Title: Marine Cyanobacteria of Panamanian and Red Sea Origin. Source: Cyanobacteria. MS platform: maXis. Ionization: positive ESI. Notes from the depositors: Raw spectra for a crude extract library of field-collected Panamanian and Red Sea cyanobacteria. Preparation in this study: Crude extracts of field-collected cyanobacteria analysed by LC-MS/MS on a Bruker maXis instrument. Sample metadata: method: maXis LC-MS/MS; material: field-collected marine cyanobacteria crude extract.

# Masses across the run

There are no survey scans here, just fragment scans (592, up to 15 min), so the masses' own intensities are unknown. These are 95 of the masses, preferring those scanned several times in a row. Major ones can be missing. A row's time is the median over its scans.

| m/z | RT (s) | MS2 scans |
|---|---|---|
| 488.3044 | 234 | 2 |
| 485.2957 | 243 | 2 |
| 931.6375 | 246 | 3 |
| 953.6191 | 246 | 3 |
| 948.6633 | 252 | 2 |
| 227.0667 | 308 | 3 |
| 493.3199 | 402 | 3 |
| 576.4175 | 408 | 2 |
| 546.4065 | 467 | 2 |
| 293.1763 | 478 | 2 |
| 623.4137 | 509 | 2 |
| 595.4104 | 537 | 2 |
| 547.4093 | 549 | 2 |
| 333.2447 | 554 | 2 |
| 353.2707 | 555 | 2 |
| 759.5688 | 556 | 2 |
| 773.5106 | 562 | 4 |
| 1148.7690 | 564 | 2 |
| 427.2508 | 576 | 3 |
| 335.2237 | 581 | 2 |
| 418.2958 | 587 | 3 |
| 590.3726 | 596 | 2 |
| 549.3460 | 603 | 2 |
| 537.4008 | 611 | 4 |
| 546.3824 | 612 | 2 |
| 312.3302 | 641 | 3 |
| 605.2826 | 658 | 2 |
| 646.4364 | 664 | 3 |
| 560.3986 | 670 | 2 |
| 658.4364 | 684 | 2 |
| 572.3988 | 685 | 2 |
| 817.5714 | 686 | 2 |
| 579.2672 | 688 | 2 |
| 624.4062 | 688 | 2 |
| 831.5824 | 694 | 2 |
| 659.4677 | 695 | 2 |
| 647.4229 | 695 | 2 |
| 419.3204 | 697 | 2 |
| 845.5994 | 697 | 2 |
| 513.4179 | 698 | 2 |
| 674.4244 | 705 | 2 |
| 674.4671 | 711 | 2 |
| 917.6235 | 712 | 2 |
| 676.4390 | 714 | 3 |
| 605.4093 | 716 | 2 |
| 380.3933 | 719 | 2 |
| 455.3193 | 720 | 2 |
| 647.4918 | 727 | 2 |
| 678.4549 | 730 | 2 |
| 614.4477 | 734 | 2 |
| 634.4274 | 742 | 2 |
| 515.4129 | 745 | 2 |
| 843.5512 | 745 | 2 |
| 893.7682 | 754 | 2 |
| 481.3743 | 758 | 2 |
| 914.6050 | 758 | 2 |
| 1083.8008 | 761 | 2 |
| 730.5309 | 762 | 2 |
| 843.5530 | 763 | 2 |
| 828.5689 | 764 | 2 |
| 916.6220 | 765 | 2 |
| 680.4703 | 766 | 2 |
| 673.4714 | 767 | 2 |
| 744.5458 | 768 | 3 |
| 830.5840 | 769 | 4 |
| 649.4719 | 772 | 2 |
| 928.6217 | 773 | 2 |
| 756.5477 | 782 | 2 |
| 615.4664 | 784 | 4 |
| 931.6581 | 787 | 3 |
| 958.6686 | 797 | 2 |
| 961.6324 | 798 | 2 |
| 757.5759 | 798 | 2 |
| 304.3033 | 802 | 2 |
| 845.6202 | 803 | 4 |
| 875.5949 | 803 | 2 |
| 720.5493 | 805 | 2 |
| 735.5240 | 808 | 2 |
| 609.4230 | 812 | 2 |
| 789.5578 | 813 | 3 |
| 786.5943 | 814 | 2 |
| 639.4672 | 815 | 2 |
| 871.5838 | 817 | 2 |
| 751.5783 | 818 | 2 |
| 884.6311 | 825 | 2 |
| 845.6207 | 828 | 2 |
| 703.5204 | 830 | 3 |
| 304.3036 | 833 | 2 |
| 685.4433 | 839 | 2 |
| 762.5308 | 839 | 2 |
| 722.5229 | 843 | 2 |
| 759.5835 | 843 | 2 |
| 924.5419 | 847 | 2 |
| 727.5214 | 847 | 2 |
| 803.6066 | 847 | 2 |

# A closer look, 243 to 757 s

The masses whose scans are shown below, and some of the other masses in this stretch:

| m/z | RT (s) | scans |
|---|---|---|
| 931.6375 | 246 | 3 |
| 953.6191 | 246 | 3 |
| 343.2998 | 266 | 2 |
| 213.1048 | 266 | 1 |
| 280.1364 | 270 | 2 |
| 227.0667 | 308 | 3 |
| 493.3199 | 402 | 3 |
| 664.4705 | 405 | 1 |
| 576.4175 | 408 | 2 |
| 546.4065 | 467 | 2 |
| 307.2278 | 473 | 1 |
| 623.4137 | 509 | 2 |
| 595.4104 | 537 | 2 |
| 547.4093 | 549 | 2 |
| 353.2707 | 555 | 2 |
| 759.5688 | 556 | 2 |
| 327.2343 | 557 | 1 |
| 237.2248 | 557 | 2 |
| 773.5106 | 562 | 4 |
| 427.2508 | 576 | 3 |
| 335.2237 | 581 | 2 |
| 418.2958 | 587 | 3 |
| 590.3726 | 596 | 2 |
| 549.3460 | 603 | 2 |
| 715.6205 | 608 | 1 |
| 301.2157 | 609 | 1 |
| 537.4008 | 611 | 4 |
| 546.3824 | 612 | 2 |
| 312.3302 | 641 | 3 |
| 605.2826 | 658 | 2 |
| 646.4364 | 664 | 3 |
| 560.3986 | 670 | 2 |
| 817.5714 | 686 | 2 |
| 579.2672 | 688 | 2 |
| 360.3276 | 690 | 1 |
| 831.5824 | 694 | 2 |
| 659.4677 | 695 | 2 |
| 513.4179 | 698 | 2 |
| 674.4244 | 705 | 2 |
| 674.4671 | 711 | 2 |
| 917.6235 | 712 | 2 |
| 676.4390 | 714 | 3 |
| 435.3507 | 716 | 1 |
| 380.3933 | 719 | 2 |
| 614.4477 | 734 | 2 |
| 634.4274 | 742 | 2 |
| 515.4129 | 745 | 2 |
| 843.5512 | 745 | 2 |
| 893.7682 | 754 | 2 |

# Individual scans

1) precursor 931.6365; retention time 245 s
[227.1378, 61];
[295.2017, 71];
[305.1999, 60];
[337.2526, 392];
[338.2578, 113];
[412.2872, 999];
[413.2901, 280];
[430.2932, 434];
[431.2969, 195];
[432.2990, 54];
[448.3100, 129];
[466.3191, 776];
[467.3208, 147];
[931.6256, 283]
The ion is C52H87N2O12+. Confidence 1.00. Likely class: Steroids and steroid derivatives.
Peak formulas, by exact mass:
227.1378 C11H19N2O3+
295.2017 C16H27N2O3+
305.1999 C21H25N2+
430.2932 C26H40NO4+
448.3100 C26H42NO5+
466.3191 C26H44NO6+
931.6256 precursor

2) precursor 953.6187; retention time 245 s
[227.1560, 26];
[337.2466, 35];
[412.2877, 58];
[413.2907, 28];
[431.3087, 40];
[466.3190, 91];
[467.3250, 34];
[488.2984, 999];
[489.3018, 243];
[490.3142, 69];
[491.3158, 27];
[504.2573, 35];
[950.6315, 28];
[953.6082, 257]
The ion is C52H86N2NaO12+. Confidence 1.00.

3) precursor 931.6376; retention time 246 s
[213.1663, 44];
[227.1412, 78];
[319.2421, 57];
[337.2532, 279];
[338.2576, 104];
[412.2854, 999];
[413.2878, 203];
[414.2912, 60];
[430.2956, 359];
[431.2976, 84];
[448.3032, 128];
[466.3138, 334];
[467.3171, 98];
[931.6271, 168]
The ion is C52H87N2O12+. Confidence 1.00. Likely class: Steroids and steroid derivatives.
Peak formulas, by exact mass:
213.1663 C16H21+
319.2421 C24H31+
337.2532 C24H33O+
412.2854 C26H38NO3+
430.2956 C26H40NO4+
931.6271 precursor

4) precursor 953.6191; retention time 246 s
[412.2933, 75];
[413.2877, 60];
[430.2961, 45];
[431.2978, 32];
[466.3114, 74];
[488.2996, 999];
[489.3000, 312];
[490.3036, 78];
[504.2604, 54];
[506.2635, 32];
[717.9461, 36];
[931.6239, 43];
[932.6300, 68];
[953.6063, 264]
The ion is C52H86N2NaO12+. Confidence 1.00.

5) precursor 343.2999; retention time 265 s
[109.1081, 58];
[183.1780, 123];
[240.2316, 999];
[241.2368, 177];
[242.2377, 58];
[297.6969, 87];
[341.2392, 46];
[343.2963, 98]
The ion is C19H39N2O3+. Confidence 1.00. Likely class: Carboxylic acids and derivatives.
Peak formulas, by exact mass:
240.2316 C15H30NO+ loss of C4H9NO2
343.2963 precursor

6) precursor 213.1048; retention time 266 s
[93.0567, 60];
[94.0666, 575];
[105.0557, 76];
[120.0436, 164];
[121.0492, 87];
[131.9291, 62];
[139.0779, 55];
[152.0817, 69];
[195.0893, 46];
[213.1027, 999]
Tentatively 1,3-Diphenylurea, O=C(Nc1ccccc1)Nc1ccccc1 (C13H12N2O, [M+H]+). Confidence 0.55.
Peak formulas, by exact mass:
94.0666 C6H8N+ loss of C7H5NO
120.0436 C7H6NO+ loss of C6H7N
213.1027 precursor

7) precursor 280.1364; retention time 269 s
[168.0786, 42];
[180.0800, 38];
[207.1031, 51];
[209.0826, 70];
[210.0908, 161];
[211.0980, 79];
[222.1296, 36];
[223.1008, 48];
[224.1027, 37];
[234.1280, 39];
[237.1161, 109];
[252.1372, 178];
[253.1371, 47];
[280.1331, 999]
Tentative composition C18H18NO2+. A better scan would help confirm this. Confidence 0.65.
Peak formulas, by exact mass:
180.0800 C13H10N+ loss of C5H8O2
210.0908 C14H12NO+ loss of C4H6O
222.1296 C16H16N+ loss of C2H2O2
234.1280 C17H16N+ loss of CH2O2
252.1372 C17H18NO+ loss of CO
280.1331 precursor

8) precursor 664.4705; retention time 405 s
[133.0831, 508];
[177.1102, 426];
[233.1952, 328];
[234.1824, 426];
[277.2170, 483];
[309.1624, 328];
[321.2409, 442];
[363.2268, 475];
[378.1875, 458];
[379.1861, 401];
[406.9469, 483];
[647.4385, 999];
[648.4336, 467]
Tentative composition C34H66NO11+. A better scan would help confirm this. Confidence 0.66.
Peak formulas, by exact mass:
177.1102 C8H17O4+
277.2170 C18H29O2+
309.1624 C24H21+
321.2409 C20H33O3+
647.4385 C34H63O11+ loss of NH3
648.4336 C33H62NO11+ loss of CH4

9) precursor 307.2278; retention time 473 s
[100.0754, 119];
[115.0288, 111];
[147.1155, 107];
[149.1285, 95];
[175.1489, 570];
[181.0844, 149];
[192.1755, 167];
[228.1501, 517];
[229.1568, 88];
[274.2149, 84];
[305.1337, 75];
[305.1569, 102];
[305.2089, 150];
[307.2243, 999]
Tentative composition C19H31O3+. Confidence 0.52.
Peak formulas, by exact mass:
147.1155 C11H15+ loss of C8H16O3
175.1489 C13H19+ loss of C6H12O3
181.0844 C10H13O3+ loss of C9H18
229.1568 C16H21O+
307.2243 precursor

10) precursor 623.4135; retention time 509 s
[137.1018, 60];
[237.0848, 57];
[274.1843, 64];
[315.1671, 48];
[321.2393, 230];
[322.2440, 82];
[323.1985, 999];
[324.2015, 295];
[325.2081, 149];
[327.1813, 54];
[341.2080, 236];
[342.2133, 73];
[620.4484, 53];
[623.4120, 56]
The ion is C40H56NaO4+. Confidence 0.95.

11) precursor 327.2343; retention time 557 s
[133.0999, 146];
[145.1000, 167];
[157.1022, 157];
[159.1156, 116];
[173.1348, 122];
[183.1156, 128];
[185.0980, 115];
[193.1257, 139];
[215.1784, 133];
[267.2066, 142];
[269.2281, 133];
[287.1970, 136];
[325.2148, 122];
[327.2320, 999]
Tentative composition C22H31O2+. Confidence 0.68.
Peak formulas, by exact mass:
133.0999 C10H13+ loss of C12H18O2
145.1000 C11H13+ loss of C11H18O2
157.1022 C12H13+ loss of C10H18O2
159.1156 C12H15+ loss of C10H16O2
183.1156 C14H15+ loss of C8H16O2
185.0980 C13H13O+ loss of C9H18O
215.1784 C16H23+ loss of C6H8O2
269.2281 C20H29+ loss of C2H2O2
327.2320 precursor

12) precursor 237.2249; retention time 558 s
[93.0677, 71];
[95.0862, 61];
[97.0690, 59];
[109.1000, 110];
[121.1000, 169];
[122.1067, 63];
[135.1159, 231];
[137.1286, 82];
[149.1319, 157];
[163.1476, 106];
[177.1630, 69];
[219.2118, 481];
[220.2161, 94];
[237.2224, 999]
The ion is C16H29O+. Confidence 1.00.
Peak formulas, by exact mass:
95.0862 C7H11+ loss of C9H18O
109.1000 C8H13+ loss of C8H16O
121.1000 C9H13+ loss of C7H16O
135.1159 C10H15+ loss of C6H14O
149.1319 C11H17+ loss of C5H12O
163.1476 C12H19+ loss of C4H10O
177.1630 C13H21+ loss of C3H8O
219.2118 C16H27+ loss of H2O
237.2224 precursor

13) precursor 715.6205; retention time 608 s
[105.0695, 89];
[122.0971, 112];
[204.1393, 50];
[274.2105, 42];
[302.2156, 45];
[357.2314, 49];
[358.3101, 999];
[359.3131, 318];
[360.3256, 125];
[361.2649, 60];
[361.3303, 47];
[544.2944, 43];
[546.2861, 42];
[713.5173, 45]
Tentative composition C48H79N2O2+. A better scan would help confirm this. Confidence 0.55.
Peak formulas, by exact mass:
105.0695 C8H9+
122.0971 C8H12N+
204.1393 C13H18NO+
357.2314 C25H29N2+
358.3101 C24H40NO+
360.3256 C24H42NO+
361.2649 C25H33N2+

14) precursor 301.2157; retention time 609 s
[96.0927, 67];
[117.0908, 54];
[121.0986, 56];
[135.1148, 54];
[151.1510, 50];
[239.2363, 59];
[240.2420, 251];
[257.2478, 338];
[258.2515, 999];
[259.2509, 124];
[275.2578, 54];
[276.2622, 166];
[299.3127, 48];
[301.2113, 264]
Tentative composition C18H30NaO2+. This ion alone may not settle the call. Some main peaks are unassigned, so the spectrum may be mixed.

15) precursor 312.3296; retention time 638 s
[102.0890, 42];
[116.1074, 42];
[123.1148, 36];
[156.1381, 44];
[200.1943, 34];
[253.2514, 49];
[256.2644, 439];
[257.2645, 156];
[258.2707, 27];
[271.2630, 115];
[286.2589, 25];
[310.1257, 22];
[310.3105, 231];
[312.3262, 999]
C20H42NO+; most likely C20H41NO as [M+H]+. No structure assigned. Confidence 0.93.
Peak formulas, by exact mass:
116.1074 C6H14NO+ loss of C14H28
156.1381 C9H18NO+ loss of C11H24
253.2514 C17H33O+ loss of C3H9N
256.2644 C16H34NO+ loss of C4H8
312.3262 precursor

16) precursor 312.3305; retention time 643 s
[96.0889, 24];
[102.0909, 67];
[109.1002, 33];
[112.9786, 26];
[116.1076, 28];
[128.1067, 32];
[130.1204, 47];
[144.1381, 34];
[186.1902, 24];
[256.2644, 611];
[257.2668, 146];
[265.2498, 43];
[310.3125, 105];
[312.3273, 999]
C20H42NO+; most likely C20H41NO as [M+H]+. No structure assigned. Confidence 0.91.
Peak formulas, by exact mass:
102.0909 C5H12NO+
109.1002 C8H13+
116.1076 C6H14NO+ loss of C14H28
128.1067 C7H14NO+ loss of C13H28
144.1381 C8H18NO+ loss of C12H24
256.2644 C16H34NO+ loss of C4H8
312.3273 precursor

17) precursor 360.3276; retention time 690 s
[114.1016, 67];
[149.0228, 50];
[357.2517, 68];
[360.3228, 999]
Tentative composition C22H43NNaO+. This ion alone may not settle the call.

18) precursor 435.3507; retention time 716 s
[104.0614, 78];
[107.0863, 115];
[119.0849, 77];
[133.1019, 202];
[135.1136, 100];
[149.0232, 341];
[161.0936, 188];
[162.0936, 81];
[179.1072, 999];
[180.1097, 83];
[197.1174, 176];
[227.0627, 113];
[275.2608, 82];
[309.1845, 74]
Tentative composition C27H47O4+. Confidence 0.54.
Ranked candidates for C27H46O4 [M+H]+:
3-O-palmitoylloliolide, CCCCCCCCCCCCCCCC(=O)OC1CC(C)(C)C2=CC(=O)OC2(C)C1 (23%)
none of these (77%)
Peak formulas, by exact mass:
107.0863 C8H11+
119.0849 C9H11+
133.1019 C10H13+
149.0232 C8H5O3+
179.1072 C11H15O2+
197.1174 C11H17O3+
275.2608 C16H35O3+ loss of C11H12O

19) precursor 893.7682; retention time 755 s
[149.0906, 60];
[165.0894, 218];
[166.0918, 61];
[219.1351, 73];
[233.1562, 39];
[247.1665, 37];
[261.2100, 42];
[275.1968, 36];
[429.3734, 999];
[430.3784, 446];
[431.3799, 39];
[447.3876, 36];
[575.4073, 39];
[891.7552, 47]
The ion is C58H101O6+. Confidence 0.97.
Peak formulas, by exact mass:
165.0894 C10H13O2+
429.3734 C29H49O2+

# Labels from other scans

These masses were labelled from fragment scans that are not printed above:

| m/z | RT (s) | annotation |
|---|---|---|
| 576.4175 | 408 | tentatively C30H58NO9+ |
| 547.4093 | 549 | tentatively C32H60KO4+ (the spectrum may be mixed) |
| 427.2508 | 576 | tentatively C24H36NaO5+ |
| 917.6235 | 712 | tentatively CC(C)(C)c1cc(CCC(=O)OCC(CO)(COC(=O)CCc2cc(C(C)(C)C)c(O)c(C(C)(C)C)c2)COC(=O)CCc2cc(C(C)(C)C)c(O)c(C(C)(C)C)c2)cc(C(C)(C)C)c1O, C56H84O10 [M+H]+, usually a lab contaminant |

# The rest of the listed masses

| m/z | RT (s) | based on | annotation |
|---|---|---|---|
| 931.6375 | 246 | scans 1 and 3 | C52H87N2O12+ |
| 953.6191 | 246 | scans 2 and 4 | C52H86N2NaO12+ |
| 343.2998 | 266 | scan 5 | C19H39N2O3+ |
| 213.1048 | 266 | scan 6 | tentatively 1,3-Diphenylurea, C13H12N2O [M+H]+, usually a lab contaminant |
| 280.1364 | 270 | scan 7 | tentatively C18H18NO2+ |
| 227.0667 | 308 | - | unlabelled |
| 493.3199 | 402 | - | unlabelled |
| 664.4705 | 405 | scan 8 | tentatively C34H66NO11+ |
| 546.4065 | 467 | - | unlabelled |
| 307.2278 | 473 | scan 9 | tentatively C19H31O3+ |
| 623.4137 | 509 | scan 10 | C40H56NaO4+ |
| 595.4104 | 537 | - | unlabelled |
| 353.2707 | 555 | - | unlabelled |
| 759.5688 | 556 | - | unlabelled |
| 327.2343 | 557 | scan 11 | tentatively C22H31O2+ |
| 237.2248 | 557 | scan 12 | C16H29O+ |
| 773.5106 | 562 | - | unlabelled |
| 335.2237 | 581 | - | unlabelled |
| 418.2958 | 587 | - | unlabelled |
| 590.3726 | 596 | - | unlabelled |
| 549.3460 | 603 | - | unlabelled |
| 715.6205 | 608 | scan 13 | tentatively C48H79N2O2+ |
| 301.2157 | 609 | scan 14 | tentatively C18H30NaO2+ (the spectrum may be mixed) |
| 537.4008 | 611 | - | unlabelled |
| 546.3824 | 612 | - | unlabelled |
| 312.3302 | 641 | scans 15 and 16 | probably C20H41NO [M+H]+ |
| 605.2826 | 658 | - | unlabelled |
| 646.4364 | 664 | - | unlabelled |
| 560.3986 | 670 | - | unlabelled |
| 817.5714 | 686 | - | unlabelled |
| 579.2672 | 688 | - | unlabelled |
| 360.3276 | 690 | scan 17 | tentatively C22H43NNaO+ |
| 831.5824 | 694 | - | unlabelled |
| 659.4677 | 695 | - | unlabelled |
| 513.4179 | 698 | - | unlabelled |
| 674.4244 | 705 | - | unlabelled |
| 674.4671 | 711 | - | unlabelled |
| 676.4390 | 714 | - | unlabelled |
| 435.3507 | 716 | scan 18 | tentatively C27H47O4+ |
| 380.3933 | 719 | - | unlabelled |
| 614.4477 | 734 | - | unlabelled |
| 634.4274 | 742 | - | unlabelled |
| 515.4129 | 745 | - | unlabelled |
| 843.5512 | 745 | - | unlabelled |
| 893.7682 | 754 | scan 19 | C58H101O6+ |